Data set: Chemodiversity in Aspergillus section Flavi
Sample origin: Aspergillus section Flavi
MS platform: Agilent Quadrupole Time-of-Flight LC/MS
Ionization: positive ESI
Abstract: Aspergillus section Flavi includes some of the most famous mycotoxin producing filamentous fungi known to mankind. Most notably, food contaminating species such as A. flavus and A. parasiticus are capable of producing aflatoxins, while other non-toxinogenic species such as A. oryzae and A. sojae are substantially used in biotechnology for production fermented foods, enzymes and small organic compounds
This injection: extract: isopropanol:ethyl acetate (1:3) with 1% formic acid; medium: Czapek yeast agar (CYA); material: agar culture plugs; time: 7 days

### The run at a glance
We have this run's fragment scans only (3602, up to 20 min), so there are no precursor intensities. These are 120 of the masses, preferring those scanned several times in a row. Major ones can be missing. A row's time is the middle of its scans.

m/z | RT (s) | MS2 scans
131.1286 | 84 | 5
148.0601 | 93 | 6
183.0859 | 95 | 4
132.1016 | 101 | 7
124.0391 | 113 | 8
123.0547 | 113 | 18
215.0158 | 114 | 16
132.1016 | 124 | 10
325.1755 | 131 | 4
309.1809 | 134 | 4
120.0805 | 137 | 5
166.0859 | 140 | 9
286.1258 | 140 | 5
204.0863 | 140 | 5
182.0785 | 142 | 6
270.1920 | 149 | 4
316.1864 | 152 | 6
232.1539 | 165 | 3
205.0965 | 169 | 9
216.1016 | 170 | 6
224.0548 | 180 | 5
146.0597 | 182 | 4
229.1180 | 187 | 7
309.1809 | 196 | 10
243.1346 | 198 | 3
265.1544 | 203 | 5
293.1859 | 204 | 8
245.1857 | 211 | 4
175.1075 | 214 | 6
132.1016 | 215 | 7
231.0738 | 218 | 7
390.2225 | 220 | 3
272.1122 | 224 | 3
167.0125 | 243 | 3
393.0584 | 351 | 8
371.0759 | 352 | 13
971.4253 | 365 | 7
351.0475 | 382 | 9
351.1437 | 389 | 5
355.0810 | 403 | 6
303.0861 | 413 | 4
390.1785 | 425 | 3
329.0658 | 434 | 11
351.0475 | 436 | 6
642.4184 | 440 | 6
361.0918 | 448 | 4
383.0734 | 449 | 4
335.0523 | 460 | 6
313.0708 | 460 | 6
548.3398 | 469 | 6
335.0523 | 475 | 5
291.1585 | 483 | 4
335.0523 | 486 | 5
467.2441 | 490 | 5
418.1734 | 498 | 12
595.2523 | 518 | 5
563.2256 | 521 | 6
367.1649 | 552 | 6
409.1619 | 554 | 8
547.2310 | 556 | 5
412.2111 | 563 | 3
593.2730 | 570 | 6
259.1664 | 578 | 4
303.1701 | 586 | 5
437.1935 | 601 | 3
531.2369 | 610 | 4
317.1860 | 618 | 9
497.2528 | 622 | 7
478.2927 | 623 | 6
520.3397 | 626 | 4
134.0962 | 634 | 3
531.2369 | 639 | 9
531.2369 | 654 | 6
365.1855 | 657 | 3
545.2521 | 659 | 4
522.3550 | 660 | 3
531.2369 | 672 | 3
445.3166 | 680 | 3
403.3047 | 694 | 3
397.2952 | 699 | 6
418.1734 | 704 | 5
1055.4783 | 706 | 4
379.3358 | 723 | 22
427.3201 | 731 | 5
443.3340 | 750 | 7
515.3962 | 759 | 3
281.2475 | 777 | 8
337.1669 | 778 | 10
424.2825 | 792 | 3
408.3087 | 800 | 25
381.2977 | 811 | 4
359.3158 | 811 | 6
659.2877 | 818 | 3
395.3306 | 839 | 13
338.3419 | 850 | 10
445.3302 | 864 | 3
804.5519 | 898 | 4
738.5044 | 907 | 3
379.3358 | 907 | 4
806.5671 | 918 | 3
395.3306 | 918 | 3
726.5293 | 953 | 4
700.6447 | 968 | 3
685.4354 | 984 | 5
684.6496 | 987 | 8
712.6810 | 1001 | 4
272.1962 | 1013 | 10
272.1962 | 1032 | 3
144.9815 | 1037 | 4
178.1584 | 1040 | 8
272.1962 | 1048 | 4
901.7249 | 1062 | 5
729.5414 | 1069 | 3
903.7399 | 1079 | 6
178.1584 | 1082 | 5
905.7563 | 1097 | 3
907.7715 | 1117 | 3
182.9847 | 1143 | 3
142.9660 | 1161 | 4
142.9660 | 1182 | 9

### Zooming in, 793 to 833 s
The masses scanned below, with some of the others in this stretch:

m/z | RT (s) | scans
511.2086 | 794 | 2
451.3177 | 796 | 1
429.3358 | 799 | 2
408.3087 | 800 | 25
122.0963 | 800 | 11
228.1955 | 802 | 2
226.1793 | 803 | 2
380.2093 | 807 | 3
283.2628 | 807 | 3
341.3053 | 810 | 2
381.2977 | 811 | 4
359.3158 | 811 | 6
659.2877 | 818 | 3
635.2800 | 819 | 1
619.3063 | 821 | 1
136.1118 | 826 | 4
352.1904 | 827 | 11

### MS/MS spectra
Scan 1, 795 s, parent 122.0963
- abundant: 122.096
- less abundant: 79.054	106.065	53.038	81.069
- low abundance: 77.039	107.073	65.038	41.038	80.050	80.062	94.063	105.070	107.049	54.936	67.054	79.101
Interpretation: Composition C8H12N+; not identified further. Likely class: Pyridines and derivatives.
Assigned peaks:
  122.096 C8H12N+ (precursor)
  107.073 C7H9N+•
  106.065 C7H8N+ (CH4 lost)
  105.070 C8H9+ (NH3 lost)
  81.069 C6H9+ (C2H3N lost)
  80.050 C5H6N+ (C3H6 lost)
  79.054 C6H7+ (C2H5N lost)
  77.039 C6H5+ (C2H7N lost)
  65.038 C5H5+ (C3H7N lost)
  53.038 C4H5+ (C4H7N lost)
  41.038 C3H5+ (C5H7N lost)

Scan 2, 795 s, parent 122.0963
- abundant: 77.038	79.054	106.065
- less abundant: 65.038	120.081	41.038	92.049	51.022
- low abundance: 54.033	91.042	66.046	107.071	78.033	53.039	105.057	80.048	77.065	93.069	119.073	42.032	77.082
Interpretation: Ion C8H12N+, likely [M+H]+ of C8H11N; structure open.
Assigned peaks:
  106.065 C7H8N+ (CH4 lost)
  92.049 C6H6N+ (C2H6 lost)
  79.054 C6H7+ (C2H5N lost)
  78.033 C5H4N+ (C3H8 lost)
  77.038 C6H5+ (C2H7N lost)
  65.038 C5H5+ (C3H7N lost)
  54.033 C3H4N+ (C5H8 lost)
  53.039 C4H5+ (C4H7N lost)
  51.022 C4H3+ (C4H9N lost)
  41.038 C3H5+ (C5H7N lost)
Structure candidates for C8H11N [M+H]+, most likely first:
  2,4,6-Trimethylpyridine, Cc1cc(C)nc(C)c1 (28%)
  2,3,6-trimethylpyridine, Cc1ccc(C)c(C)n1 (6%)
  2,3,5-Trimethylpyridine, Cc1cnc(C)c(C)c1 (4%)
  not listed (62%)

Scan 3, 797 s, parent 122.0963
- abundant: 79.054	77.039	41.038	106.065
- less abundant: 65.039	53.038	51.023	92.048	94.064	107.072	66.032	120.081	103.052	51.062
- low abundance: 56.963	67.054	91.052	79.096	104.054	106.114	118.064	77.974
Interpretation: Ion C8H12N+, likely [M+H]+ of C8H11N; structure open. Likely class: Pyridines and derivatives.
Assigned peaks:
  107.072 C7H9N+•
  106.065 C7H8N+ (CH4 lost)
  94.064 C6H8N+ (C2H4 lost)
  79.054 C6H7+ (C2H5N lost)
  77.039 C6H5+ (C2H7N lost)
  67.054 C5H7+ (C3H5N lost)
  65.039 C5H5+ (C3H7N lost)
  53.038 C4H5+ (C4H7N lost)
  51.023 C4H3+ (C4H9N lost)
  41.038 C3H5+ (C5H7N lost)
Structure candidates for C8H11N [M+H]+, most likely first:
  2,4,6-Trimethylpyridine, Cc1cc(C)nc(C)c1 (28%)
  2,3,6-trimethylpyridine, Cc1ccc(C)c(C)n1 (6%)
  2,3,5-Trimethylpyridine, Cc1cnc(C)c(C)c1 (4%)
  not listed (62%)

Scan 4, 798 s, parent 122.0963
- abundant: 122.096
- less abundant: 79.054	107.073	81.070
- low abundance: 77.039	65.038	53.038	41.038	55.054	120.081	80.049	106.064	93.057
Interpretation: Composition C8H12N+; not identified further.
Assigned peaks:
  122.096 C8H12N+ (precursor)
  107.073 C7H9N+•
  81.070 C6H9+ (C2H3N lost)
  80.049 C5H6N+ (C3H6 lost)
  79.054 C6H7+ (C2H5N lost)
  77.039 C6H5+ (C2H7N lost)
  65.038 C5H5+ (C3H7N lost)
  55.054 C4H7+ (C4H5N lost)
  53.038 C4H5+ (C4H7N lost)
  41.038 C3H5+ (C5H7N lost)

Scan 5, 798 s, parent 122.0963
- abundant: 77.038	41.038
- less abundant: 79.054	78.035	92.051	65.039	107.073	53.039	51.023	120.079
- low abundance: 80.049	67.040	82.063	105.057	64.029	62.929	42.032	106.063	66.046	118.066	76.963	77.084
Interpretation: Ion C8H12N+, likely [M+H]+ of C8H11N; structure open. Likely class: Pyridines and derivatives.
Assigned peaks:
  107.073 C7H9N+•
  80.049 C5H6N+ (C3H6 lost)
  79.054 C6H7+ (C2H5N lost)
  77.038 C6H5+ (C2H7N lost)
  65.039 C5H5+ (C3H7N lost)
  53.039 C4H5+ (C4H7N lost)
  51.023 C4H3+ (C4H9N lost)
  41.038 C3H5+ (C5H7N lost)
Structure candidates for C8H11N [M+H]+, most likely first:
  2,4,6-Trimethylpyridine, Cc1cc(C)nc(C)c1 (28%)
  2,3,6-trimethylpyridine, Cc1ccc(C)c(C)n1 (6%)
  2,3,5-Trimethylpyridine, Cc1cnc(C)c(C)c1 (4%)
  not listed (62%)

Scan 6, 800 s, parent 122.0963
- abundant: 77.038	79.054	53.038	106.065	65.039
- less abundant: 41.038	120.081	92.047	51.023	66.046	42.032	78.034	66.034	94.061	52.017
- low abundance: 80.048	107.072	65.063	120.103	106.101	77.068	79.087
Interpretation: Composition C8H12N+; not identified further. Likely class: Pyridines and derivatives.
Assigned peaks:
  106.065 C7H8N+ (CH4 lost)
  80.048 C5H6N+ (C3H6 lost)
  79.054 C6H7+ (C2H5N lost)
  78.034 C5H4N+ (C3H8 lost)
  77.038 C6H5+ (C2H7N lost)
  66.034 C4H4N+ (C4H8 lost)
  65.039 C5H5+ (C3H7N lost)
  53.038 C4H5+ (C4H7N lost)
  52.017 C3H2N+ (C5H10 lost)
  51.023 C4H3+ (C4H9N lost)
  41.038 C3H5+ (C5H7N lost)

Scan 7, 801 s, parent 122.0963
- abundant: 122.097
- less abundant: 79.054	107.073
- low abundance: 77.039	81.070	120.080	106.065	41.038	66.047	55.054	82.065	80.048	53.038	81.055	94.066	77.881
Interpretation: Ion C8H12N+, likely [M+H]+ of C8H11N; structure open.
Assigned peaks:
  122.097 C8H12N+ (precursor)
  107.073 C7H9N+•
  106.065 C7H8N+ (CH4 lost)
  82.065 C5H8N+ (C3H4 lost)
  81.070 C6H9+ (C2H3N lost)
  80.048 C5H6N+ (C3H6 lost)
  79.054 C6H7+ (C2H5N lost)
  55.054 C4H7+ (C4H5N lost)
  53.038 C4H5+ (C4H7N lost)
  41.038 C3H5+ (C5H7N lost)
Structure candidates for C8H11N [M+H]+, most likely first:
  2,4,6-Trimethylpyridine, Cc1cc(C)nc(C)c1 (48%)
  2,3,6-trimethylpyridine, Cc1ccc(C)c(C)n1 (6%)
  not listed (46%)

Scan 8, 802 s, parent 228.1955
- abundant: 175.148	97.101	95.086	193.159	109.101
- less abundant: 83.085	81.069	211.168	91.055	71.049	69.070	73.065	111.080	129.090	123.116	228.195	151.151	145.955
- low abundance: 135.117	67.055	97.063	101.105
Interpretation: Composition C13H26NO2+; not identified further.
Assigned peaks:
  228.195 C13H26NO2+ (precursor)
  211.168 C13H23O2+ (NH3 lost)
  193.159 C13H21O+ (H2O + NH3 lost)
  175.148 C13H19+ (2 H2O + NH3 lost)
  135.117 C10H15+
  129.090 C7H13O2+ (C6H13N lost)
  123.116 C9H15+
  111.080 C7H11O+
  109.101 C8H13+
  97.101 C7H13+
  95.086 C7H11+
  91.055 C7H7+
  83.085 C6H11+
  81.069 C6H9+
  73.065 C4H9O+
  71.049 C4H7O+
  69.070 C5H9+
  67.055 C5H7+

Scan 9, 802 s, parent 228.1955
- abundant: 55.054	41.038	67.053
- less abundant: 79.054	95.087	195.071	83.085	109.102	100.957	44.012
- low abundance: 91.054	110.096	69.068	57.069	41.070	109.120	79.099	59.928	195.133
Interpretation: Composition C13H26NO2+; not identified further. A better scan would help confirm this.
Assigned peaks:
  110.096 C7H12N+
  91.054 C7H7+
  83.085 C6H11+
  79.054 C6H7+
  67.053 C5H7+
  57.069 C4H9+
  55.054 C4H7+
  41.038 C3H5+

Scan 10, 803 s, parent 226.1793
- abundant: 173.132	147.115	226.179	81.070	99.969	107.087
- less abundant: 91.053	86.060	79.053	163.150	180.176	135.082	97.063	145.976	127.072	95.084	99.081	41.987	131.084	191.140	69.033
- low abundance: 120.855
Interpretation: Composition C13H24NO2+; not identified further.

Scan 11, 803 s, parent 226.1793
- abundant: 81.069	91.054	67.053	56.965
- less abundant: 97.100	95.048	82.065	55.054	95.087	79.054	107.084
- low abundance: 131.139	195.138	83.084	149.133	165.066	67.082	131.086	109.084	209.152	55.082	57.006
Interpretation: Composition C13H24NO2+; not identified further.
Assigned peaks:
  195.138 C12H19O2+ (CH5N lost)
  107.084 C8H11+
  97.100 C7H13+
  95.048 C6H7O+
  91.054 C7H7+
  82.065 C5H8N+
  81.069 C6H9+
  79.054 C6H7+
  67.053 C5H7+
  55.054 C4H7+

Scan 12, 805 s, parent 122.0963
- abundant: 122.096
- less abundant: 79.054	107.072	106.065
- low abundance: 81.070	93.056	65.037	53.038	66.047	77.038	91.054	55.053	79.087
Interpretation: Ion C8H12N+, likely [M+H]+ of C8H11N; structure open.
Assigned peaks:
  122.096 C8H12N+ (precursor)
  107.072 C7H9N+•
  106.065 C7H8N+ (CH4 lost)
  81.070 C6H9+ (C2H3N lost)
  79.054 C6H7+ (C2H5N lost)
  77.038 C6H5+ (C2H7N lost)
  53.038 C4H5+ (C4H7N lost)
Structure candidates for C8H11N [M+H]+, most likely first:
  2,4,6-Trimethylpyridine, Cc1cc(C)nc(C)c1 (48%)
  2,3,6-trimethylpyridine, Cc1ccc(C)c(C)n1 (6%)
  not listed (46%)

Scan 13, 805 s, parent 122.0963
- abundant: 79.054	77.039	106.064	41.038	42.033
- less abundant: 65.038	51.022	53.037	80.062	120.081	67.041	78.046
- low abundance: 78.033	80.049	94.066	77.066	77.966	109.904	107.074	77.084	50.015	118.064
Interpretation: Ion C8H12N+, likely [M+H]+ of C8H11N; structure open. Likely class: Pyridines and derivatives.
Assigned peaks:
  106.064 C7H8N+ (CH4 lost)
  94.066 C6H8N+ (C2H4 lost)
  80.049 C5H6N+ (C3H6 lost)
  79.054 C6H7+ (C2H5N lost)
  78.046 C6H6+•
  77.039 C6H5+ (C2H7N lost)
  65.038 C5H5+ (C3H7N lost)
  51.022 C4H3+ (C4H9N lost)
  42.033 C2H4N+ (C6H8 lost)
  41.038 C3H5+ (C5H7N lost)
Structure candidates for C8H11N [M+H]+, most likely first:
  2,4,6-Trimethylpyridine, Cc1cc(C)nc(C)c1 (28%)
  2,3,6-trimethylpyridine, Cc1ccc(C)c(C)n1 (6%)
  2,3,5-Trimethylpyridine, Cc1cnc(C)c(C)c1 (4%)
  not listed (62%)

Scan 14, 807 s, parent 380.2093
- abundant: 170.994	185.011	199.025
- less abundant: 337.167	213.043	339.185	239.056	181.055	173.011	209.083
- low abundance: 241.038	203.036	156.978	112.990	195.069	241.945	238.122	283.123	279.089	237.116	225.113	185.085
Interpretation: Likely iron adduct ion: FeC16H38NO5+. A better scan would help confirm this.

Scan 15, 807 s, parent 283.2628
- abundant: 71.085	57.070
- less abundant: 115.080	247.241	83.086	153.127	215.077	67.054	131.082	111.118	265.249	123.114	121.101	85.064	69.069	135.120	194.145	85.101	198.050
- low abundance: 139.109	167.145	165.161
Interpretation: Ion C18H35O2+, likely [M+H]+ of C18H34O2; structure open.
Assigned peaks:
  247.241 C18H31+ (2 H2O lost)
  153.127 C10H17O+
  121.101 C9H13+
  85.101 C6H13+
  85.064 C5H9O+
  83.086 C6H11+
  71.085 C5H11+
  69.069 C5H9+
  67.054 C5H7+
  57.070 C4H9+

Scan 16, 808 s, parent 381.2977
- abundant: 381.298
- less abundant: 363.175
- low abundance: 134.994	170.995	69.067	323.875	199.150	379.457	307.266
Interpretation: Composition C21H42NaO4+; not identified further. Another ion of the same compound would help confirm this.

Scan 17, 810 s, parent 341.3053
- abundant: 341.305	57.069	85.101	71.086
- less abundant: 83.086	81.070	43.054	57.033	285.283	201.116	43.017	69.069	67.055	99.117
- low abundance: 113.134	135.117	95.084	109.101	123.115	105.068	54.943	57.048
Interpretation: Composition C21H41O3+; not identified further.
Assigned peaks:
  341.305 C21H41O3+ (precursor)
  135.117 C10H15+
  109.101 C8H13+
  99.117 C7H15+
  95.084 C7H11+
  85.101 C6H13+
  83.086 C6H11+
  81.070 C6H9+
  71.086 C5H11+
  69.069 C5H9+
  67.055 C5H7+
  57.069 C4H9+
  57.033 C3H5O+
  43.054 C3H7+
  43.017 C2H3O+

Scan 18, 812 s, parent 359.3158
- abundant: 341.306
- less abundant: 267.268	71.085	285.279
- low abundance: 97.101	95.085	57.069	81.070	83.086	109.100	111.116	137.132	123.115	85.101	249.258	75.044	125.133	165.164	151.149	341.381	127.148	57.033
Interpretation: C21H42O4, [M+H]+: MG 18:0 or an isomer (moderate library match).
Assigned peaks:
  341.306 C21H41O3+ (H2O lost)
  285.279 C18H37O2+ (C3H6O2 lost)
  267.268 C18H35O+ (C3H8O3 lost)
  165.164 C12H21+
  151.149 C11H19+
  137.132 C10H17+
  125.133 C9H17+
  111.116 C8H15+
  109.100 C8H13+
  97.101 C7H13+
  95.085 C7H11+
  85.101 C6H13+
  83.086 C6H11+
  81.070 C6H9+
  75.044 C3H7O2+
  71.085 C5H11+
  57.069 C4H9+
  57.033 C3H5O+

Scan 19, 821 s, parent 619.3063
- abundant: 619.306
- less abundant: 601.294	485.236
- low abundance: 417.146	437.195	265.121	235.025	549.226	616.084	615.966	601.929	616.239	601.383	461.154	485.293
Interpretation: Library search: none. Candidate ion formulas, none certain: C28H47N2O13+, score 0.44. Neutral losses: H2O to 601.294.

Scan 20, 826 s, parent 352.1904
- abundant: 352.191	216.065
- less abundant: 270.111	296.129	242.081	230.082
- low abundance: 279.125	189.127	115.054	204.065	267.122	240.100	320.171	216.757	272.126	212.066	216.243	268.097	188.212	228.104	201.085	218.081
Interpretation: Tentative composition C22H26NO3+.
Assigned peaks:
  352.191 C22H26NO3+ (precursor)
  279.125 C18H17NO2+•
  270.111 C16H16NO3+ (C6H10 lost)
  242.081 C14H12NO3+
  240.100 C15H14NO2+
  216.065 C12H10NO3+
  204.065 C11H10NO3+
  189.127 C13H17O+
  115.054 C9H7+

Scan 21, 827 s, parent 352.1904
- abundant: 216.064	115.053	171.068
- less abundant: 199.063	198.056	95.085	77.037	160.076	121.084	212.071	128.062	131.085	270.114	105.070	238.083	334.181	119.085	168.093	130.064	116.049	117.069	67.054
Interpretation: Tentative composition C22H26NO3+.
Assigned peaks:
  216.064 C12H10NO3+
  212.071 C13H10NO2+
  199.063 C12H9NO2+•
  198.056 C12H8NO2+
  171.068 C11H9NO+•
  168.093 C13H12+•
  160.076 C10H10NO+
  131.085 C10H11+
  130.064 C9H8N+
  128.062 C10H8+•
  119.085 C9H11+
  117.069 C9H9+
  116.049 C8H6N+
  105.070 C8H9+
  95.085 C7H11+
  77.037 C6H5+
  67.054 C5H7+

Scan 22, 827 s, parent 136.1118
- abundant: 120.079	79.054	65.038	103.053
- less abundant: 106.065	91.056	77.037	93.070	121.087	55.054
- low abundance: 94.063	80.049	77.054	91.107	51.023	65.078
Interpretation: Composition C9H14N+; not identified further. A better scan would help confirm this.

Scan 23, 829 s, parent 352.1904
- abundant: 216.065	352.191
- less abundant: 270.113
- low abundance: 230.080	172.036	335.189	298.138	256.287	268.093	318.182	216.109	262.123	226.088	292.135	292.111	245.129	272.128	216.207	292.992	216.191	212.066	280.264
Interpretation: Composition C22H26NO3+; not identified further. A better scan would help confirm this.
Assigned peaks:
  352.191 C22H26NO3+ (precursor)
  270.113 C16H16NO3+ (C6H10 lost)
  230.080 C13H12NO3+
  216.065 C12H10NO3+

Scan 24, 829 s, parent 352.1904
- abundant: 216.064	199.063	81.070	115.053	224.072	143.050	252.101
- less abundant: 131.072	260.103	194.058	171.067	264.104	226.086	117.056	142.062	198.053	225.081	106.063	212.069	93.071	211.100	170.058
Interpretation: Tentative composition C22H26NO3+.
Assigned peaks:
  252.101 C16H14NO2+
  226.086 C14H12NO2+
  216.064 C12H10NO3+
  199.063 C12H9NO2+•
  171.067 C11H9NO+•
  131.072 C9H9N+•
  117.056 C8H7N+•
  115.053 C9H7+
  81.070 C6H9+

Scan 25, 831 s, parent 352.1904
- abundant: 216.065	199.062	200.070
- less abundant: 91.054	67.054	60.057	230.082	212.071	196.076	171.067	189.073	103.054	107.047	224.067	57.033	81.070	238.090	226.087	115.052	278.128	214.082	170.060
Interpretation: Tentative composition C22H26NO3+.
Assigned peaks:
  278.128 C19H18O2+•
  230.082 C13H12NO3+
  226.087 C14H12NO2+
  216.065 C12H10NO3+
  212.071 C13H10NO2+
  200.070 C12H10NO2+
  199.062 C12H9NO2+•
  196.076 C13H10NO+
  171.067 C11H9NO+•
  170.060 C11H8NO+
  103.054 C8H7+
  91.054 C7H7+
  81.070 C6H9+
  67.054 C5H7+
  57.033 C3H5O+

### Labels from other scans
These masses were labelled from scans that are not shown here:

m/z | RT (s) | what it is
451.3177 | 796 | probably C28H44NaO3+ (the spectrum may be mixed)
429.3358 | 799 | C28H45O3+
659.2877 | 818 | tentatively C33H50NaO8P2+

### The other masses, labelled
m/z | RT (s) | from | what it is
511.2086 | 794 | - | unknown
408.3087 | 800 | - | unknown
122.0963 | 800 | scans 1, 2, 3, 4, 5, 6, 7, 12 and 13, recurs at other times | probably C8H11N [M+H]+ (perhaps background, or a peak's tail)
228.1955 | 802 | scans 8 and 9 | C13H26NO2+
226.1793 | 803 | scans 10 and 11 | probably C13H24NO2+
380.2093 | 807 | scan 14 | probably an iron adduct ion
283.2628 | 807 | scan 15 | probably C18H34O2 [M+H]+
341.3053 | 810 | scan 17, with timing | probably [M+H-H2O]+ of the molecule that gives 359.3158 (tentatively MG 18:0 or an isomer)
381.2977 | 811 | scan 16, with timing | probably [M+Na]+ of the molecule that gives 359.3158 (tentatively MG 18:0 or an isomer)
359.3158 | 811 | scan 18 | tentatively MG 18:0 or an isomer, C21H42O4 [M+H]+
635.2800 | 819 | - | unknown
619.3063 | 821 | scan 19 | unknown
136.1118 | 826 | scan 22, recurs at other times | probably C9H14N+ (perhaps background, or a peak's tail)
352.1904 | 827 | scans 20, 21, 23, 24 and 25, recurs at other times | tentatively C22H26NO3+ (perhaps background, or a peak's tail)

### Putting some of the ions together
- At 811 s, 3 masses probably come from one molecule, tentatively MG 18:0 or an isomer (C21H42O4): 359.3158 [M+H]+, 381.2977 [M+Na]+ and 341.3053 [M+H-H2O]+.